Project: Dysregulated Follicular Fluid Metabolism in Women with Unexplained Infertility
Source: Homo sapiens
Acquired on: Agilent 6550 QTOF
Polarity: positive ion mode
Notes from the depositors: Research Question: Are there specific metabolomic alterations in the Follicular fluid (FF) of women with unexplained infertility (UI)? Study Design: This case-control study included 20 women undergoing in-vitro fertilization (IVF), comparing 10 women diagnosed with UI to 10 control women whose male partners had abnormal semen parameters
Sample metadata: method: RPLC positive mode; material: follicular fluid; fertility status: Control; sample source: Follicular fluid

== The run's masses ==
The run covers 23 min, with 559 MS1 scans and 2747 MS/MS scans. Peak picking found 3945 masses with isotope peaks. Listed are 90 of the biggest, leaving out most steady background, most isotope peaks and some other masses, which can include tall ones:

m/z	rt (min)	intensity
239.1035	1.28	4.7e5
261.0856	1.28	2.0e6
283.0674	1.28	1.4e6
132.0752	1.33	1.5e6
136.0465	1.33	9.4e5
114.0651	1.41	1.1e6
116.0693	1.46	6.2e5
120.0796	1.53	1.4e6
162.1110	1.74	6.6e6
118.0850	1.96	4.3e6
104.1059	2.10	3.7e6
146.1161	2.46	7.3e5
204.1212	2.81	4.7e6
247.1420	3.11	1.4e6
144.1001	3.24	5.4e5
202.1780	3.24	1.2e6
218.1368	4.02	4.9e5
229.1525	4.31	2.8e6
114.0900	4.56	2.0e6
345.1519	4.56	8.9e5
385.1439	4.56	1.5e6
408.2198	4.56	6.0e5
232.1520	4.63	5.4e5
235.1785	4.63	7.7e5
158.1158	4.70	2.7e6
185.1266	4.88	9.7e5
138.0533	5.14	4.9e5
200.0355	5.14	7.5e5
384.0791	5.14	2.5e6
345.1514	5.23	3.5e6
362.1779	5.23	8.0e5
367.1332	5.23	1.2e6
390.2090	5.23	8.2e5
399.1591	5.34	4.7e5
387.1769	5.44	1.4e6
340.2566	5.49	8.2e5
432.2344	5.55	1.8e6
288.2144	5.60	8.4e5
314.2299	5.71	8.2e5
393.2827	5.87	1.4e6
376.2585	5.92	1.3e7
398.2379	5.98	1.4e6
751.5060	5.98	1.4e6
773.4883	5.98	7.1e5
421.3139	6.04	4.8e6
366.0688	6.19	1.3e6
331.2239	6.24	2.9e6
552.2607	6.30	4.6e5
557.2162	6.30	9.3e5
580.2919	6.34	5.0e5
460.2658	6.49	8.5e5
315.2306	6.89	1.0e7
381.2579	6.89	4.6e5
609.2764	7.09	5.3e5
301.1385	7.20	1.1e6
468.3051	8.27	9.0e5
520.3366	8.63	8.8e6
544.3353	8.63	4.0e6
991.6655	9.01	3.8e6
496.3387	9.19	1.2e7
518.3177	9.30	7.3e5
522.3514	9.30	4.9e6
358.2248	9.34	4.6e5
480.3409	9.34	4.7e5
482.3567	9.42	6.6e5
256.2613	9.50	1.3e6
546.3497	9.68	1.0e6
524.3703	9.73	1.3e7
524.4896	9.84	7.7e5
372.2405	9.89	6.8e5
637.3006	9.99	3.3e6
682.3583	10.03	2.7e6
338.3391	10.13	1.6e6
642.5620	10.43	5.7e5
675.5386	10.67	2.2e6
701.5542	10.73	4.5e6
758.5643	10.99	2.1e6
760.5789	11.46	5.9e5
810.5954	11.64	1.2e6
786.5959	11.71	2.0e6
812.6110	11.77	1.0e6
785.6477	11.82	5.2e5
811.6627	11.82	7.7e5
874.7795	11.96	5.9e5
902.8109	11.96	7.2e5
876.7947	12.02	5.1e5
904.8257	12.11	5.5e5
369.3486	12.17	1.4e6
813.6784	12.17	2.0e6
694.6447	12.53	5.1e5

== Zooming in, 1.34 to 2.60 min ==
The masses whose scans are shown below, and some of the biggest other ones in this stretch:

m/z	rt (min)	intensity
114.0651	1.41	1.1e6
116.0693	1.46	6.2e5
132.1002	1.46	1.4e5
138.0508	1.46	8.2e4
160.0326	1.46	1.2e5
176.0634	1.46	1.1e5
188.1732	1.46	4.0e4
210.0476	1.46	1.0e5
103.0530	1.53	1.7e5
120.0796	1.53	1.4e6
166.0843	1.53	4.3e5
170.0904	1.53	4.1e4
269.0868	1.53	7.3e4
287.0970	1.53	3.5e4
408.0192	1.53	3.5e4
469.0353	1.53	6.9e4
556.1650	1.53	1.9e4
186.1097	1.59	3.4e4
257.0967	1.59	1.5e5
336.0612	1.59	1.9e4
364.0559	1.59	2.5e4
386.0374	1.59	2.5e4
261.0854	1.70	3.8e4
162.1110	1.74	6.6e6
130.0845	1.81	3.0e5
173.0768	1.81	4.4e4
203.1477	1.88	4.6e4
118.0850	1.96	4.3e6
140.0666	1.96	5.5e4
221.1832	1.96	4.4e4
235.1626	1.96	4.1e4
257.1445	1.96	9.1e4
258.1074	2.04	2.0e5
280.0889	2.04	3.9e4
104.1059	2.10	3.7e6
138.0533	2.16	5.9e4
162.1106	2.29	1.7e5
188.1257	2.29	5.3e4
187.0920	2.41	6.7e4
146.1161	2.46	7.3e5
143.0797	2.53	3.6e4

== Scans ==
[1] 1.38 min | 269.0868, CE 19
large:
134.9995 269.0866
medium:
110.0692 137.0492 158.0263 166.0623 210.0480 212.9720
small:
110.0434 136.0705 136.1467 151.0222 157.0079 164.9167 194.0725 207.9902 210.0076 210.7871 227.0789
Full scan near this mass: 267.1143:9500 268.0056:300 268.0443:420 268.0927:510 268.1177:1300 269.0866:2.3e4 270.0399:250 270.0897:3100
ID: Best ion formula, uncertain: C13H14N2NaO3+. A better scan would help confirm this. Much of the strong signal is not assigned to this ion.

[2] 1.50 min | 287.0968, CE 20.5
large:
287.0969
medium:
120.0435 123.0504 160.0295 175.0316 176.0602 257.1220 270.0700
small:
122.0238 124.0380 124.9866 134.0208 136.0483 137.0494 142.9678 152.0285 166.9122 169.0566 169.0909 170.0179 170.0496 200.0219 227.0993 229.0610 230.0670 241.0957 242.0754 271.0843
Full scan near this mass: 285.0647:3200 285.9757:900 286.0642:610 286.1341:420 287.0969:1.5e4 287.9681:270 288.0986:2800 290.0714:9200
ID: [M+Na]+ of C13H16N2O4; best candidate, uncertain: Phenylacetylglutamine, NC(=O)CCC(NC(=O)Cc1ccccc1)C(=O)O. Confidence 0.61. Likely class: Carboxylic acids and derivatives.
Ranked candidates for C13H16N2O4 [M+Na]+:
- Phenylacetylglutamine, NC(=O)CCC(NC(=O)Cc1ccccc1)C(=O)O: 61%
- Phenylacetylisoglutamine, NC(=O)C(CCC(=O)O)NC(=O)Cc1ccccc1: 5%
- not listed: 34%
Fragment ions:
- 287.0969: C13H16N2NaO4+ precursor
- 270.0700: C13H13NNaO4+ (NH3 lost)
- 242.0754: C12H13NNaO3+ (CH3NO lost)
- 227.0993: C10H15N2O4+ (C3HNa lost)
- 169.0566: C5H10N2NaO3+
- 124.0380: C6H6NO2+
- 123.0504: C4H8N2NaO+
- 120.0435: C7H6NO+

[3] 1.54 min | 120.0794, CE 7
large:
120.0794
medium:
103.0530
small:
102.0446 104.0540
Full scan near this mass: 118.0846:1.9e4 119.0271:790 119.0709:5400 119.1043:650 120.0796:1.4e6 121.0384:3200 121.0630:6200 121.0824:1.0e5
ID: The ion is C8H10N+. May be an in-source fragment. Confidence 0.92.
Fragment ions:
- 120.0794: C8H10N+ precursor
- 103.0530: C8H7+ (NH3 lost)
- 102.0446: C8H6+•

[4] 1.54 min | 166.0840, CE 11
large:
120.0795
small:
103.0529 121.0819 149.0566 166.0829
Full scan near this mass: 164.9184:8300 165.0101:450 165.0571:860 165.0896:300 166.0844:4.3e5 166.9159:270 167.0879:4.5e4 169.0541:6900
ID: C9H11NO2, seen as [M+H]+; assigned to Phenylalanine, NC(Cc1ccccc1)C(=O)O. Confidence 0.94. Likely class: Carboxylic acids and derivatives.
Ranked candidates for C9H11NO2 [M+H]+:
- Phenylalanine, NC(Cc1ccccc1)C(=O)O: 94%
- not listed: 6%
Fragment ions:
- 166.0829: C9H12NO2+ precursor
- 120.0795: C8H10N+ phenylalanine immonium
- 103.0529: C8H7+ (CH5NO2 lost)

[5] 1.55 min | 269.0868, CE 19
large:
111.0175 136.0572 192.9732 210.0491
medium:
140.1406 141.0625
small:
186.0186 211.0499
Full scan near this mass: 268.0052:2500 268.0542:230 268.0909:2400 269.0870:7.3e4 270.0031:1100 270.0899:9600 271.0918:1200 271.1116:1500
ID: Best ion formula, uncertain: C13H14N2NaO3+. A better scan would help confirm this.

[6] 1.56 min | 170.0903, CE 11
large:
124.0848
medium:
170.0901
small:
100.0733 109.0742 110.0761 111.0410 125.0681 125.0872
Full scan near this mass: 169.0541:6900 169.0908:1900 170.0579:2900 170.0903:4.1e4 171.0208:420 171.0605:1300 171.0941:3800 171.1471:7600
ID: [M+H]+ of C7H11N3O2; a weak lead is 1-Methyl-L-histidine, Cn1cnc(CC(N)C(=O)O)c1 or something close to it. Confidence 0.66. Likely class: Carboxylic acids and derivatives.
Ranked candidates for C7H11N3O2 [M+H]+:
- 1-Methyl-L-histidine, Cn1cnc(CC(N)C(=O)O)c1: 37%
- 2-amino-3-(2-methyl-1H-imidazol-5-yl)propanoic acid, Cc1ncc(CC(N)C(=O)O)[nH]1: 3%
- not listed: 60%
Fragment ions:
- 170.0901: C7H12N3O2+ precursor
- 124.0848: C6H10N3+ (CH2O2 lost)
- 109.0742: C6H9N2+ (CH3NO2 lost)

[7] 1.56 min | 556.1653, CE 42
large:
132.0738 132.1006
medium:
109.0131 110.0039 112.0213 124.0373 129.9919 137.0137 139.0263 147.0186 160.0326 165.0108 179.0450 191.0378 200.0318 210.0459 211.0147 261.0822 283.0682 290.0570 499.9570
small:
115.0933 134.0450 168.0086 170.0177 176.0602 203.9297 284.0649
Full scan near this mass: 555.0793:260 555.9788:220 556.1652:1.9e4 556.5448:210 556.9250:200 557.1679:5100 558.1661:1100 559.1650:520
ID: Small ions: 132.1006 C6H14NO2+. No confident formula. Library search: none.

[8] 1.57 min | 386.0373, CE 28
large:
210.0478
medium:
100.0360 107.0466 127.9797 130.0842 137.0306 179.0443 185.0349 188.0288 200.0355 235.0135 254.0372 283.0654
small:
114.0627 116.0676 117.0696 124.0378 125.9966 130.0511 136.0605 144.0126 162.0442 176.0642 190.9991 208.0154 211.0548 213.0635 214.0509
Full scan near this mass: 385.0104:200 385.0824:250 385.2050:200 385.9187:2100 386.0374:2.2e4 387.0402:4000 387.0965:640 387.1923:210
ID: Candidate ion formulas, none certain: C15H11F3N3O4S+ 0.26. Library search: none.

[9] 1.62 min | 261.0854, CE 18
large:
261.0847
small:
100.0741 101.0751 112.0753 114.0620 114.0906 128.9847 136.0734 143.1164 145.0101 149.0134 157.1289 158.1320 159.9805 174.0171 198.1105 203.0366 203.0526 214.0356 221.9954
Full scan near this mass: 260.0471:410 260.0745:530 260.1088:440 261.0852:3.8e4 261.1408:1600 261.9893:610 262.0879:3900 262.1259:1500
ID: Best ion formula, uncertain: C8H18N2NaO4S+.

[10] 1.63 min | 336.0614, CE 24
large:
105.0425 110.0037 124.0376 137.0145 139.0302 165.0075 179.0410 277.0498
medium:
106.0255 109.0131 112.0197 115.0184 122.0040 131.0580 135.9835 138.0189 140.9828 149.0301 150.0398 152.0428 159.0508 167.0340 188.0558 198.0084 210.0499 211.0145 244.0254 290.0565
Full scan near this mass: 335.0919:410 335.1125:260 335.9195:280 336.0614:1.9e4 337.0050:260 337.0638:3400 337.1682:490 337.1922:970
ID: Best ion formula, uncertain: C14H14N3O5S+. Confidence 0.63.
Ranked candidates for C14H13N3O5S [M+H]+:
- sulfanitran, CC(=O)Nc1ccc(S(=O)(=O)Nc2ccc([N+](=O)[O-])cc2)cc1: 10%
- not listed: 90%
Fragment ions:
- 290.0565: C13H12N3O3S+ (CH2O2 lost)
- 244.0254: C9H10NO5S+ (C5H4N2 lost)
- 211.0145: C8H7N2O3S+
- 210.0499: C10H10O5+•
- 188.0558: C10H8N2O2+•
- 152.0428: C6H6N3O2+
- 150.0398: C7H6N2O2+•
- 140.9828: C2H5O5S+
- 139.0302: C6H7N2S+
- 137.0145: C6H5N2S+
- 131.0580: C8H7N2+
- 124.0376: C6H6NO2+
- 122.0040: C6H4NS+
- 112.0197: C5H6NS+
- 110.0037: C5H4NS+
- 105.0425: C6H5N2+

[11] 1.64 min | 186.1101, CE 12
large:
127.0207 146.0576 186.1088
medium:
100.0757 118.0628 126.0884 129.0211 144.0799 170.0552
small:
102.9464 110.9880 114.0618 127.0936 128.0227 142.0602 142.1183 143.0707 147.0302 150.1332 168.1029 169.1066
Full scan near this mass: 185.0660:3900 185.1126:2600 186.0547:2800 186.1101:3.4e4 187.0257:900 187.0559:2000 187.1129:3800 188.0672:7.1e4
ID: Neutral losses: C2H4O2 to 126.0884. No confident formula. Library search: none.

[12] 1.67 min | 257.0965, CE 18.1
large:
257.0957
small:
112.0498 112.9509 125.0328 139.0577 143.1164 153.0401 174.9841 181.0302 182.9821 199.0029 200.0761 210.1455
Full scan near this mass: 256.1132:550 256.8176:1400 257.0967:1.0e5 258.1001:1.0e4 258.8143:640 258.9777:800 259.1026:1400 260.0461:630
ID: No confident formula. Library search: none.

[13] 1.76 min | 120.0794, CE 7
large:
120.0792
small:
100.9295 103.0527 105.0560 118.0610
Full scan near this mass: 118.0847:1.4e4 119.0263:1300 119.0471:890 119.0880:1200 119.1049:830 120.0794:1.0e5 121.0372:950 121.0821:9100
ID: The ion is C8H10N+. Confidence 1.00.
Fragment ions:
- 120.0792: C8H10N+ precursor
- 103.0527: C8H7+ (NH3 lost)

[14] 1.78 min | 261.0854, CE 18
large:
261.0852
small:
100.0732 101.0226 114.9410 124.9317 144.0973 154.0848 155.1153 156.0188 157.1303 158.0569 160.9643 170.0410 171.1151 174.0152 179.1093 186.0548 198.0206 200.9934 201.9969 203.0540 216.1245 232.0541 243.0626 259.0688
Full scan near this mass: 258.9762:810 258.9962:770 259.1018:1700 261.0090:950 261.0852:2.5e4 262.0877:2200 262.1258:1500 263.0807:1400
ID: Best ion formula, uncertain: C8H18N2NaO4S+.

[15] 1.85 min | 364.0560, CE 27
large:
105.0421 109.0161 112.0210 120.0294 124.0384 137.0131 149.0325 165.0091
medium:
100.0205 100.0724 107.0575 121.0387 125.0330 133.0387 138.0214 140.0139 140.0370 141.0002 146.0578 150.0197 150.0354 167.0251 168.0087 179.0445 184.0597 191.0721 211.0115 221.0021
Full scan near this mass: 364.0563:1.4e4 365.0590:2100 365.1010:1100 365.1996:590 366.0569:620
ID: Small ions: 125.0330 C5H5N2O2+, 124.0384 C6H6NO2+. No confident formula. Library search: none.

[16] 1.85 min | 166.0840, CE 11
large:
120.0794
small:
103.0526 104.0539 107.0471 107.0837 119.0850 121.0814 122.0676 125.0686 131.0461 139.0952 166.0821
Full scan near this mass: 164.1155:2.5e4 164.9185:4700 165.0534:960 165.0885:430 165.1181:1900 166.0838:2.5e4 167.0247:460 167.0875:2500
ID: Best ion formula, uncertain: C9H12NO2+. A better scan would help confirm this. Confidence 0.90.
Ranked candidates:
- Cinnamic acid, O=C(O)C=Cc1ccccc1 as [M+NH4]+: 24%
- Phenylalanine, NC(Cc1ccccc1)C(=O)O as [M+H]+: 6%
- not listed: 70%
Fragment ions:
- 120.0794: C8H10N+ (CH2O2 lost)
- 103.0526: C8H7+ (CH5NO2 lost)

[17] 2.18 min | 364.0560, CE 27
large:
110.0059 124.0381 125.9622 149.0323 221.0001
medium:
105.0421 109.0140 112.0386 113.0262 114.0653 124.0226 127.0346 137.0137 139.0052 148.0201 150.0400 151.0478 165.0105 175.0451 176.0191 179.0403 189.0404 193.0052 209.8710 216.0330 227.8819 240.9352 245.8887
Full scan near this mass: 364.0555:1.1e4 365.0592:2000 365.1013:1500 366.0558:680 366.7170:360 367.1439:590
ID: Candidate ion formulas, none certain: C16H15FN3O2S2+ 0.76. If right, neutral C16H14FN3O2S2, [M+H]+. Assuming C16H15FN3O2S2+: peaks explained: 151.0478 C7H7N2O2+, 149.0323 C7H5N2O2+, 125.9622 C4NO2S+, 124.0381 C6H6NO2+, 114.0653 C4H8N3O+, 112.0386 C5H6NO2+, 110.0059 C2H5FNOS+. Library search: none.

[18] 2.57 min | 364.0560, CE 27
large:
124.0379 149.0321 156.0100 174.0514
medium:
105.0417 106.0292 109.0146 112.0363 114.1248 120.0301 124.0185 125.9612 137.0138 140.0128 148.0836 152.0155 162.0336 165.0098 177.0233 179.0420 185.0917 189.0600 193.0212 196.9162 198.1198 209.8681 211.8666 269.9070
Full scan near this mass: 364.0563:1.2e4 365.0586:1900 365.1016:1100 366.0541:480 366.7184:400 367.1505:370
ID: Best ion formula, uncertain: C15H14N3O6S+. Confidence 0.60.
Ranked candidates for C15H13N3O6S [M+H]+:
- CON=C(C(=O)NC1C(=O)N2C3=C(COC3=O)CSC12)c1ccco1: 20%
- CON=C(C(=O)NC1C(=O)N2C3=C(COC3=O)CSC12)c1ccoc1: 5%
- not listed: 75%
Fragment ions:
- 193.0212: C8H5N2O4+
- 185.0917: C11H11N3+•
- 179.0420: C8H7N2O3+
- 177.0233: C9H7NOS+•
- 165.0098: C7H5N2OS+
- 156.0100: C6H6NO2S+
- 152.0155: C7H6NOS+
- 149.0321: C7H5N2O2+
- 124.0379: C6H6NO2+
- 120.0301: C6H4N2O+•
- 109.0146: C5H3NO2+•

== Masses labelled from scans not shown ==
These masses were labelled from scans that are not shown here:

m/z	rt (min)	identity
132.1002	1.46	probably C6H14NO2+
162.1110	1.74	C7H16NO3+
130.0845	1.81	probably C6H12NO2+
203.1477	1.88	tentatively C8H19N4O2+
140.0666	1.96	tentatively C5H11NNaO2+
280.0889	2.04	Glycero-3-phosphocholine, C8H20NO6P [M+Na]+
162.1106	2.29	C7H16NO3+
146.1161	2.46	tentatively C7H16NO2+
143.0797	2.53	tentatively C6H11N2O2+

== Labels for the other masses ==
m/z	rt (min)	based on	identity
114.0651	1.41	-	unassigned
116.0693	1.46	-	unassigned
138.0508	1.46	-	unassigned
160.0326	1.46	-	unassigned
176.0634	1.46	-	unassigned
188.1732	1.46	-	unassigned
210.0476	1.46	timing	probably [M+2Na-H]+ of the molecule that gives 166.0843 (Phenylalanine)
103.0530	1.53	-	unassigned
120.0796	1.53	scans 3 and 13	C8H10N+
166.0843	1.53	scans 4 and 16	Phenylalanine, C9H11NO2 [M+H]+
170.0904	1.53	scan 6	tentatively 1-Methyl-L-histidine or an isomer, C7H11N3O2 [M+H]+
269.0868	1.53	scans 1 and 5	tentatively C13H14N2NaO3+ (the spectrum may be mixed)
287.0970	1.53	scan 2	tentatively Phenylacetylglutamine, C13H16N2O4 [M+Na]+
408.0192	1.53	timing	probably [M+2Na-H]+ of the molecule that gives 364.0559 (tentatively C15H13N3O6S)
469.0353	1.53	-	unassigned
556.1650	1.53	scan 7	unassigned
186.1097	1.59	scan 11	unassigned
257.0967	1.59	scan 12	unassigned
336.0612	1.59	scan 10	tentatively C14H14N3O5S+
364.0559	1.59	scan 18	tentatively C15H14N3O6S+, which with 386.0374 and 408.0192 fits [M+H]+ of C15H13N3O6S
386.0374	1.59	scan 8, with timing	probably [M+Na]+ of the molecule that gives 364.0559 (tentatively C15H13N3O6S)
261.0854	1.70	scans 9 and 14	tentatively C8H18N2NaO4S+
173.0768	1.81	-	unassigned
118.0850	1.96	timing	probably [M+H]+ of the molecule that gives 140.0666 (tentatively C5H11NO2)
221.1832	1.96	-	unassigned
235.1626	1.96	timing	probably [2M+H]+ of the molecule that gives 140.0666 (tentatively C5H11NO2)
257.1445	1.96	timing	probably [2M+Na]+ of the molecule that gives 140.0666 (tentatively C5H11NO2)
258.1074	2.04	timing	probably [M+H]+ of the molecule that gives 280.0889 (Glycero-3-phosphocholine)
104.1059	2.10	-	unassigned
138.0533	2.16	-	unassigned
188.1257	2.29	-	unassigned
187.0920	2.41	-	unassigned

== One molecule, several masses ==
- At 1.53 min, 2 masses probably come from one molecule, Phenylalanine (C9H11NO2): 166.0843 [M+H]+ and 210.0476 [M+2Na-H]+.
- At 1.59 min, 3 masses probably come from one molecule, C15H13N3O6S: 364.0559 [M+H]+, 386.0374 [M+Na]+ and 408.0192 [M+2Na-H]+.
- At 1.96 min, 4 masses probably come from one molecule, C5H11NO2: 140.0666 [M+Na]+, 118.0850 [M+H]+, 235.1626 [2M+H]+ and 257.1445 [2M+Na]+.
- At 2.04 min, 2 masses probably come from one molecule, Glycero-3-phosphocholine (C8H20NO6P): 280.0889 [M+Na]+ and 258.1074 [M+H]+.